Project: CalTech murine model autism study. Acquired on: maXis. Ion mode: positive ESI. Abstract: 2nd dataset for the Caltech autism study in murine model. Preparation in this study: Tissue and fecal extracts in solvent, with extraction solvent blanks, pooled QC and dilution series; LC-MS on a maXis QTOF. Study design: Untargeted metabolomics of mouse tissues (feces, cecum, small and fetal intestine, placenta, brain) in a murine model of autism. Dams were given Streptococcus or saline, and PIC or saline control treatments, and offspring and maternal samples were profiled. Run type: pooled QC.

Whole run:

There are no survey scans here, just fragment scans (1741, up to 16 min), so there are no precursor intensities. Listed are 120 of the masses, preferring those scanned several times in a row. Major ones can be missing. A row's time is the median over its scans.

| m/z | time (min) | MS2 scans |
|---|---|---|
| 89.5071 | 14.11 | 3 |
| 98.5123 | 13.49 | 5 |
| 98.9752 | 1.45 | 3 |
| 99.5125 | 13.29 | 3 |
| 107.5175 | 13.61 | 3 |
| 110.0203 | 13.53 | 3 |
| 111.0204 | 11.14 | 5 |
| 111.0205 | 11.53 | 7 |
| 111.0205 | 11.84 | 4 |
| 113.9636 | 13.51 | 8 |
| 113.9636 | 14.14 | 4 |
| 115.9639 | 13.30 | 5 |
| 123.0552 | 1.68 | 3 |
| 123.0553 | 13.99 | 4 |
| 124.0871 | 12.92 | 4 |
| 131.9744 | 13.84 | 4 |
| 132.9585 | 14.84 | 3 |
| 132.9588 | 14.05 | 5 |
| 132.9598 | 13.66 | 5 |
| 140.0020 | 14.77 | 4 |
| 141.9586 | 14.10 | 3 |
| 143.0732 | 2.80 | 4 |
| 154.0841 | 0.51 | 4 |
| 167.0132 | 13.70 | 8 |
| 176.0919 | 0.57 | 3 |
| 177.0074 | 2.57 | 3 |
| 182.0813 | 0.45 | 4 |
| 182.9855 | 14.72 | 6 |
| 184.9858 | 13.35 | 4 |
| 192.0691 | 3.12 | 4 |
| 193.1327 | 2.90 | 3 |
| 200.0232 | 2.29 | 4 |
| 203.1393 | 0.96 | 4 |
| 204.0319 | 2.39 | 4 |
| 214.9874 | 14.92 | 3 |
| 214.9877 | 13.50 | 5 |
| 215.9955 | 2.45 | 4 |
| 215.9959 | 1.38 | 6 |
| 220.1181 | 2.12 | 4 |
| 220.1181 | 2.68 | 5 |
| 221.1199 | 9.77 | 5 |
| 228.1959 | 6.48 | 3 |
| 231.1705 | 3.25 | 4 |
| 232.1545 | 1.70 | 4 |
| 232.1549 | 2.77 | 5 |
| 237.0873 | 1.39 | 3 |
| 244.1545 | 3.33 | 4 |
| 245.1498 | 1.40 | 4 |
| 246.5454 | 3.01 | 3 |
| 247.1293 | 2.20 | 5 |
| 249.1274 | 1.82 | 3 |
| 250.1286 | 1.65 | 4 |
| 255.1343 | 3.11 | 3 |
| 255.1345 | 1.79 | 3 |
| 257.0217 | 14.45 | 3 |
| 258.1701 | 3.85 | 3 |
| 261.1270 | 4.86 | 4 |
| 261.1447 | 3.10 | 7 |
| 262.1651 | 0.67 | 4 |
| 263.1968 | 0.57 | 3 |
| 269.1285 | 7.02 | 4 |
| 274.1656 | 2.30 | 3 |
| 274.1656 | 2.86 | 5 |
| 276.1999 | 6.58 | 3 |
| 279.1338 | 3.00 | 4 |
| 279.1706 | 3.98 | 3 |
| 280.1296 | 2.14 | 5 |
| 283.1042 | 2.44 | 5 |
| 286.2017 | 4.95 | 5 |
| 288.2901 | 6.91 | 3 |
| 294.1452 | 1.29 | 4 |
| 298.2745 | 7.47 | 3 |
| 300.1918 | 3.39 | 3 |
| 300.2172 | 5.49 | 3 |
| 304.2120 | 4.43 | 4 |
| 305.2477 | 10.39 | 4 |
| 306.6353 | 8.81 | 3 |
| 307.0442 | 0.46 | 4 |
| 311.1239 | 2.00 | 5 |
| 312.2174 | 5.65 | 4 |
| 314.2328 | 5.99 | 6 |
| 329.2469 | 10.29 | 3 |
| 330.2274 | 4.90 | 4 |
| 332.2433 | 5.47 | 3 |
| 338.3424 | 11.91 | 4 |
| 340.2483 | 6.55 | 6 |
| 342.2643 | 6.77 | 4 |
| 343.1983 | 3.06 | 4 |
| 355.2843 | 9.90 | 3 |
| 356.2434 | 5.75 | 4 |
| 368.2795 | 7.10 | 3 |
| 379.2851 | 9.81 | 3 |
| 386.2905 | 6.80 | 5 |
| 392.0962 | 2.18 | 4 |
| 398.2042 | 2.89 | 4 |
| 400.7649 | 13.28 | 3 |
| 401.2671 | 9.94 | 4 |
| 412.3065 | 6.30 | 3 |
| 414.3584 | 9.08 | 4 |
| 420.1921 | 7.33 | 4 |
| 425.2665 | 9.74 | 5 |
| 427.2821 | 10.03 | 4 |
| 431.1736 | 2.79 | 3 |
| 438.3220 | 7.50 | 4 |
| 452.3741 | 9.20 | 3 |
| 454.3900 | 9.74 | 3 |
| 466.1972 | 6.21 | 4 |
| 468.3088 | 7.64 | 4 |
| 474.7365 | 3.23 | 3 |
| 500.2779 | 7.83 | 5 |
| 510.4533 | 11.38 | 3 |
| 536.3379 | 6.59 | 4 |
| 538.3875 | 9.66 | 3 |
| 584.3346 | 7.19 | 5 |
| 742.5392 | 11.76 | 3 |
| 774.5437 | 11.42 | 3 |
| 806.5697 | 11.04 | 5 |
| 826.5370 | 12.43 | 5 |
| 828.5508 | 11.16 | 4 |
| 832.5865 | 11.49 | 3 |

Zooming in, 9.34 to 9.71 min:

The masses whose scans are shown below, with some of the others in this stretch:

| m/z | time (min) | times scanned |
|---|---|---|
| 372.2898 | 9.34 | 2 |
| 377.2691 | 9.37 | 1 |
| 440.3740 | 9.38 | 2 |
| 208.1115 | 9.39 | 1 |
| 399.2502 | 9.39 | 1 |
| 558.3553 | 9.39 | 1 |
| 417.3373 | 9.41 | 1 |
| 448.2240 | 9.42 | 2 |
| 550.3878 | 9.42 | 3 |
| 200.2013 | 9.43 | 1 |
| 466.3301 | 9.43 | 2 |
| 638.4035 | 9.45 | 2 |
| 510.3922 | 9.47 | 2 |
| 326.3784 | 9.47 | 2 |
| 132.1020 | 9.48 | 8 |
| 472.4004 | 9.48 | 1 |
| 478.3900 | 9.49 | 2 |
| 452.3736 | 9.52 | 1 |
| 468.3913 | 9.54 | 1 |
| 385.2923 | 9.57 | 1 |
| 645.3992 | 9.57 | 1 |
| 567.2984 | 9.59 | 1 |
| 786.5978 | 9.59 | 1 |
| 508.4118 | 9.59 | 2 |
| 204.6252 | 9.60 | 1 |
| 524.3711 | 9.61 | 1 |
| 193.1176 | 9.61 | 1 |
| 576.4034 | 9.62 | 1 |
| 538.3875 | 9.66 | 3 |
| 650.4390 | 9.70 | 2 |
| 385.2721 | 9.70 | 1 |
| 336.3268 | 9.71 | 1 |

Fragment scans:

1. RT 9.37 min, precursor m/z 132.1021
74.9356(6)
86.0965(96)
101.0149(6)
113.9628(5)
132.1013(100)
Ion C6H14NO2+, likely [M+H]+ of C6H13NO2; structure open. Likely class: Carboxylic acids and derivatives.
Annotated peaks: m/z 132.1013 precursor; m/z 86.0965 C5H12N+ (CH2O2 lost)
Ranked candidates for C6H13NO2 [M+H]+: Isoleucine, CCC(C)C(N)C(=O)O (27%); Leucine, CC(C)CC(N)C(=O)O (5%); none of these (68%)

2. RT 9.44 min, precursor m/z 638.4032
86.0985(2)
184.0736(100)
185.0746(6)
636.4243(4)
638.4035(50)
A weak lead: PC 23:1;O2, C31H60NO10P, [M+H]+.
Annotated peaks: m/z 638.4035 precursor; m/z 184.0736 C5H15NO4P+

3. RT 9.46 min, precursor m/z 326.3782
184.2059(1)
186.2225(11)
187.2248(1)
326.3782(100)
Didecyl-dimethylammonium, CCCCCCCCCC[N+](C)(C)CCCCCCCCCC or a close isomer (C22H48N, [M]+). Likely class: Organonitrogen compounds.
Annotated peaks: m/z 326.3782 precursor; m/z 186.2225 C12H28N+ (C10H20 lost); m/z 184.2059 C12H26N+ (C10H22 lost)

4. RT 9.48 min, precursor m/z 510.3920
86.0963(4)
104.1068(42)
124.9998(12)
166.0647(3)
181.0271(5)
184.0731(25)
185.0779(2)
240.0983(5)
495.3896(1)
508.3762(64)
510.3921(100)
Composition C26H57NO6P+; not identified further. Likely class: Glycerophospholipids.
Annotated peaks: m/z 510.3921 precursor; m/z 184.0731 C5H15NO4P+; m/z 181.0271 C5H10O5P+; m/z 124.9998 C2H6O4P+; m/z 104.1068 C5H14NO+; m/z 86.0963 C5H12N+

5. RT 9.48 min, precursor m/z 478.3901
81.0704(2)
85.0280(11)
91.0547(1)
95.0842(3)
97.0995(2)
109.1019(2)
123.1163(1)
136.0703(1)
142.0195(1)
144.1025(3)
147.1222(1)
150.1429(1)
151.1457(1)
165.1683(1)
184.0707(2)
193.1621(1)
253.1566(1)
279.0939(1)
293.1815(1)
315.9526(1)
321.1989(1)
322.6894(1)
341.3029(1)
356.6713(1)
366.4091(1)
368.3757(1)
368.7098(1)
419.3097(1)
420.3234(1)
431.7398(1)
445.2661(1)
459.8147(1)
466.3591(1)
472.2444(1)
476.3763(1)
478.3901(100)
Composition C29H52NO4+; not identified further.
Annotated peaks: m/z 478.3901 precursor; m/z 144.1025 C7H14NO2+; m/z 123.1163 C9H15+; m/z 109.1019 C8H13+; m/z 91.0547 C7H7+; m/z 85.0280 C4H5O2+; m/z 81.0704 C6H9+

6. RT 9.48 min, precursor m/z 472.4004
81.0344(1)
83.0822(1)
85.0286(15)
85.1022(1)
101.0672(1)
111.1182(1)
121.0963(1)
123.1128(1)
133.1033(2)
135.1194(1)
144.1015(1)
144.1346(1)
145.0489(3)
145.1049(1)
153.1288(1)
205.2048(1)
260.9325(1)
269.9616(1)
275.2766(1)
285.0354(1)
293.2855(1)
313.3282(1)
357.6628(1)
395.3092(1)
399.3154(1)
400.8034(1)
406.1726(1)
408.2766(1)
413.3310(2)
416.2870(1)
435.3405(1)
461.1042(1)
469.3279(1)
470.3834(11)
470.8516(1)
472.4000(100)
Level 3: CAR 20:0;O | C27H53NO5 | [M+H]+.
Annotated peaks: m/z 472.4000 precursor; m/z 293.2855 C20H37O+ (C7H17NO4 lost); m/z 145.0489 C6H9O4+; m/z 144.1015 C7H14NO2+; m/z 85.1022 C6H13+; m/z 85.0286 C4H5O2+; m/z 81.0344 C5H5O+

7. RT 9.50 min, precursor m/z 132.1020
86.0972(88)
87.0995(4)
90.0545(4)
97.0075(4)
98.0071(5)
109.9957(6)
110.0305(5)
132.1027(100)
Ion C6H14NO2+, likely [M+H]+ of C6H13NO2; structure open. Likely class: Carboxylic acids and derivatives.
Annotated peaks: m/z 132.1027 precursor; m/z 90.0545 C3H8NO2+ (C3H6 lost); m/z 86.0972 C5H12N+ (CH2O2 lost)
Ranked candidates for C6H13NO2 [M+H]+: 2-(propylamino)propanoic acid, CCCNC(C)C(=O)O (5%); Leucine, CC(C)CC(N)C(=O)O (5%); none of these (90%)

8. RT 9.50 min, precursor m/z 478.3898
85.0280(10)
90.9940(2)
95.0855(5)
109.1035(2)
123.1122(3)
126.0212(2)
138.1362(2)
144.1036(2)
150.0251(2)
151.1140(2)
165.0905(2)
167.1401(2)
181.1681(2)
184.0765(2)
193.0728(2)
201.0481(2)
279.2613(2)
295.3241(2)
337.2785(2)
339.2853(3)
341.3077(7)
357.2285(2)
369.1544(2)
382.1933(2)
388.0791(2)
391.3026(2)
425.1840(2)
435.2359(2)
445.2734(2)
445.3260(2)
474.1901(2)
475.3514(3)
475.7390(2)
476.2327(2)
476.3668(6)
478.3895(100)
Tentative composition C29H52NO4+.

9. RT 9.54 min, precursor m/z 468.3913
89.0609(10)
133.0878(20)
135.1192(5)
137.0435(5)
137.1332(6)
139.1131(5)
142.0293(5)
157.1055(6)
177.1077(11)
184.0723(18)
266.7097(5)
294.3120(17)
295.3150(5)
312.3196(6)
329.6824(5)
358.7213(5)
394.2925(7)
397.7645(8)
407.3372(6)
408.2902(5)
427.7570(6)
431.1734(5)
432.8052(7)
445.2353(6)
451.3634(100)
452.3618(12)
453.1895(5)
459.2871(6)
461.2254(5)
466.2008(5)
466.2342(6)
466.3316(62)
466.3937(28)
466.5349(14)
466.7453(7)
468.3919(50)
Neutral losses: NH3 to 451.3634. Small ions: 137.1332 C10H17+.

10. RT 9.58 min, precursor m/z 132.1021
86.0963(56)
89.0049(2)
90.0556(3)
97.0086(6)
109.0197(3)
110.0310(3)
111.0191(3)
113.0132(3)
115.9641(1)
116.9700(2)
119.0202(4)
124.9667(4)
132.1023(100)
Ion C6H14NO2+, likely [M+H]+ of C6H13NO2; structure open. Likely class: Carboxylic acids and derivatives.
Annotated peaks: m/z 132.1023 precursor; m/z 90.0556 C3H8NO2+ (C3H6 lost); m/z 86.0963 C5H12N+ (CH2O2 lost)
Ranked candidates for C6H13NO2 [M+H]+: Leucine, CC(C)CC(N)C(=O)O (32%); Isoleucine, CCC(C)C(N)C(=O)O (6%); none of these (62%)

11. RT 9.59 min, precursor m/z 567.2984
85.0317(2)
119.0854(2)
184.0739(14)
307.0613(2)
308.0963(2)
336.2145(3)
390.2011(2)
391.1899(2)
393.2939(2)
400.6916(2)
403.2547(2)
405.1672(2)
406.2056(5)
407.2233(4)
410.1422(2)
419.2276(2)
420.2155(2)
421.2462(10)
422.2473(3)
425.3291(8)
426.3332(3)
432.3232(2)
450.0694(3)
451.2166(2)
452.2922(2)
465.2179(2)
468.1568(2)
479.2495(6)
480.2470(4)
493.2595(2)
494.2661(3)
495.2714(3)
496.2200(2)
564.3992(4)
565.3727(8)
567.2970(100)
Small ions: 119.0854 C9H11+.

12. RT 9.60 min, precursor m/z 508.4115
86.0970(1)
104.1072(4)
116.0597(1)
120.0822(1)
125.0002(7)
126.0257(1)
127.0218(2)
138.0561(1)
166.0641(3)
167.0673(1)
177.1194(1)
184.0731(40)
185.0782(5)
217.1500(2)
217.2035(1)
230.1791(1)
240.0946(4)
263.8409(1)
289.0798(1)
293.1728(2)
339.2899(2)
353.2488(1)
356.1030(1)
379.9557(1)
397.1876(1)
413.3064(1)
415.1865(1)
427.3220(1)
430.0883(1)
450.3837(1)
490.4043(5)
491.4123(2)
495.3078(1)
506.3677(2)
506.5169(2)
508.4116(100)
Tentative composition C27H59NO5P+.
Annotated peaks: m/z 508.4116 precursor; m/z 490.4043 C27H57NO4P+ (H2O lost); m/z 184.0731 C5H15NO4P+; m/z 125.0002 C2H6O4P+; m/z 104.1072 C5H14NO+

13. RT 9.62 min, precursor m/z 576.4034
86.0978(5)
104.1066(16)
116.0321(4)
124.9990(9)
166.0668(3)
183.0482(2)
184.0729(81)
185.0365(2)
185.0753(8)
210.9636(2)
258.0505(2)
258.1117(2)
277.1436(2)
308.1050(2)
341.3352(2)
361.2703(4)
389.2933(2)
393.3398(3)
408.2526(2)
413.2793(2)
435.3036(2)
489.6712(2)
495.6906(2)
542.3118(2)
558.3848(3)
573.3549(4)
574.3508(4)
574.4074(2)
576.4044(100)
[M+H]+ of LPC 22:2, C30H58NO7P (rule-based lipid annotation).
Annotated peaks: m/z 576.4044 precursor; m/z 184.0729 C5H15NO4P+; m/z 124.9990 C2H6O4P+; m/z 104.1066 C5H14NO+

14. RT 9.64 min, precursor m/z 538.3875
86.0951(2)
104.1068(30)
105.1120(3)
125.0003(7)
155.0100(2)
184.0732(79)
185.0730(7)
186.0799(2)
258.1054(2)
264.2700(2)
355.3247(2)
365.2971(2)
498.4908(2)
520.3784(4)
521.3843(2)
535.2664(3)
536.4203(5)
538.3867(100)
[M+H]+ of LPC 19:0, C27H56NO7P (rule-based lipid annotation).
Annotated peaks: m/z 538.3867 precursor; m/z 520.3784 C27H55NO6P+ (H2O lost); m/z 184.0732 C5H15NO4P+; m/z 125.0003 C2H6O4P+; m/z 104.1068 C5H14NO+

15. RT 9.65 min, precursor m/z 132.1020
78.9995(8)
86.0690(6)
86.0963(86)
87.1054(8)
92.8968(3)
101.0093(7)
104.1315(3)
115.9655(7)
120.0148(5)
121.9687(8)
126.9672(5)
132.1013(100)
Ion C6H14NO2+, likely [M+H]+ of C6H13NO2; structure open. Likely class: Carboxylic acids and derivatives.
Annotated peaks: m/z 132.1013 precursor; m/z 86.0963 C5H12N+ (CH2O2 lost)
Ranked candidates for C6H13NO2 [M+H]+: Isoleucine, CCC(C)C(N)C(=O)O (16%); Leucine, CC(C)CC(N)C(=O)O (5%); none of these (79%)

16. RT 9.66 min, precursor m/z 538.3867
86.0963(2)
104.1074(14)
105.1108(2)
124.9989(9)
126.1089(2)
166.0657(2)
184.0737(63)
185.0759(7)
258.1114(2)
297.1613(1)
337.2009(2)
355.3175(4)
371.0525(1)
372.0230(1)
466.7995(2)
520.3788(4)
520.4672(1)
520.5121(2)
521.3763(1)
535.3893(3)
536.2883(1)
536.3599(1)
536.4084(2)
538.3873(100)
Lipid: LPC 19:0 (C27H56NO7P, [M+H]+).
Annotated peaks: m/z 538.3873 precursor; m/z 520.3788 C27H55NO6P+ (H2O lost); m/z 184.0737 C5H15NO4P+; m/z 104.1074 C5H14NO+

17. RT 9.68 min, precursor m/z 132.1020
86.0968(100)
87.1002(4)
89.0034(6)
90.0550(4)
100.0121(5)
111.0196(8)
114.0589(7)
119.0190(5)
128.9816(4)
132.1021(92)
Tentatively Leucine, CC(C)CC(N)C(=O)O or a related isomer (C6H13NO2, [M+H]+). Likely class: Carboxylic acids and derivatives. A better scan would help confirm this.
Annotated peaks: m/z 132.1021 precursor; m/z 90.0550 C3H8NO2+ (C3H6 lost); m/z 86.0968 C5H12N+ (CH2O2 lost)

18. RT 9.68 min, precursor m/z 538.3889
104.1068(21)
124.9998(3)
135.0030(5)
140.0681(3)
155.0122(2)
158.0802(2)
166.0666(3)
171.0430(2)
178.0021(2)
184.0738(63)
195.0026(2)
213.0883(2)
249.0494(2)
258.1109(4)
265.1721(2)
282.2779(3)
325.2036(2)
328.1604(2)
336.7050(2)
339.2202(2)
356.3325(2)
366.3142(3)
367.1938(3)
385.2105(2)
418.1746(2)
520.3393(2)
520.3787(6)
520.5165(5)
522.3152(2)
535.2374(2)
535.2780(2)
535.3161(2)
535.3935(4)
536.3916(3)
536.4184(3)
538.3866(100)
lysophosphatidylcholine; LPC 19:0; C27H56NO7P; [M+H]+.
Annotated peaks: m/z 538.3866 precursor; m/z 520.3787 C27H55NO6P+ (H2O lost); m/z 366.3142 C19H45NO3P+ (C8H12O4 lost); m/z 258.1109 C8H21NO6P+; m/z 184.0738 C5H15NO4P+; m/z 124.9998 C2H6O4P+; m/z 104.1068 C5H14NO+

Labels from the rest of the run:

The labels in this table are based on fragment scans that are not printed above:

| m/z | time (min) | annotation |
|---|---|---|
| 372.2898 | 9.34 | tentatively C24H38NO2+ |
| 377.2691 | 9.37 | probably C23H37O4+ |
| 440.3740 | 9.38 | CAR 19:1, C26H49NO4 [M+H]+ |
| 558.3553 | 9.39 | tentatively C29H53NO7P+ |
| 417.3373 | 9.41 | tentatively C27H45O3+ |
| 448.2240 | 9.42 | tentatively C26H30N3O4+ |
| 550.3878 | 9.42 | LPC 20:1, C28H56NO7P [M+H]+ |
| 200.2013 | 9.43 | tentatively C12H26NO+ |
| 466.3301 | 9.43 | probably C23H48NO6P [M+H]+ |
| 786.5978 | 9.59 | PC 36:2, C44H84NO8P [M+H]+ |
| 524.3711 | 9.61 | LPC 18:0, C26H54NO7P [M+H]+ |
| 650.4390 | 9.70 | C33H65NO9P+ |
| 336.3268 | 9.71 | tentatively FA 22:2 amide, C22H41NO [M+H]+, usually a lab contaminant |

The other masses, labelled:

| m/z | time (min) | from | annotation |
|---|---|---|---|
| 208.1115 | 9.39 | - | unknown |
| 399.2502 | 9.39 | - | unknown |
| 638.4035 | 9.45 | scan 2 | tentatively PC 23:1;O2, C31H60NO10P [M+H]+ |
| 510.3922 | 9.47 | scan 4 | C26H57NO6P+ |
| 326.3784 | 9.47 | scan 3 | Didecyl-dimethylammonium or an isomer, C22H48N [M]+, usually a lab contaminant |
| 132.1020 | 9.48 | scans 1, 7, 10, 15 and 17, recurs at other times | tentatively Leucine or an isomer, C6H13NO2 [M+H]+ (perhaps background, or a peak's tail) |
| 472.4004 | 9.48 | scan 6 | CAR 20:0;O, C27H53NO5 [M+H]+ |
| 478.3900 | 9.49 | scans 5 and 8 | C29H52NO4+ |
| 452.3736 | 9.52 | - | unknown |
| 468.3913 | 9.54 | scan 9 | unknown |
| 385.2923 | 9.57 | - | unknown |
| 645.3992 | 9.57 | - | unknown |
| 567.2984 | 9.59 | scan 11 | unknown |
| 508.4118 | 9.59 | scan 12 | tentatively C27H59NO5P+ |
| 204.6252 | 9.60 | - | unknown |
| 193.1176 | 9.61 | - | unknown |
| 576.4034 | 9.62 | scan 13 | LPC 22:2, C30H58NO7P [M+H]+ |
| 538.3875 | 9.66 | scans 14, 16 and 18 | LPC 19:0, C27H56NO7P [M+H]+ |
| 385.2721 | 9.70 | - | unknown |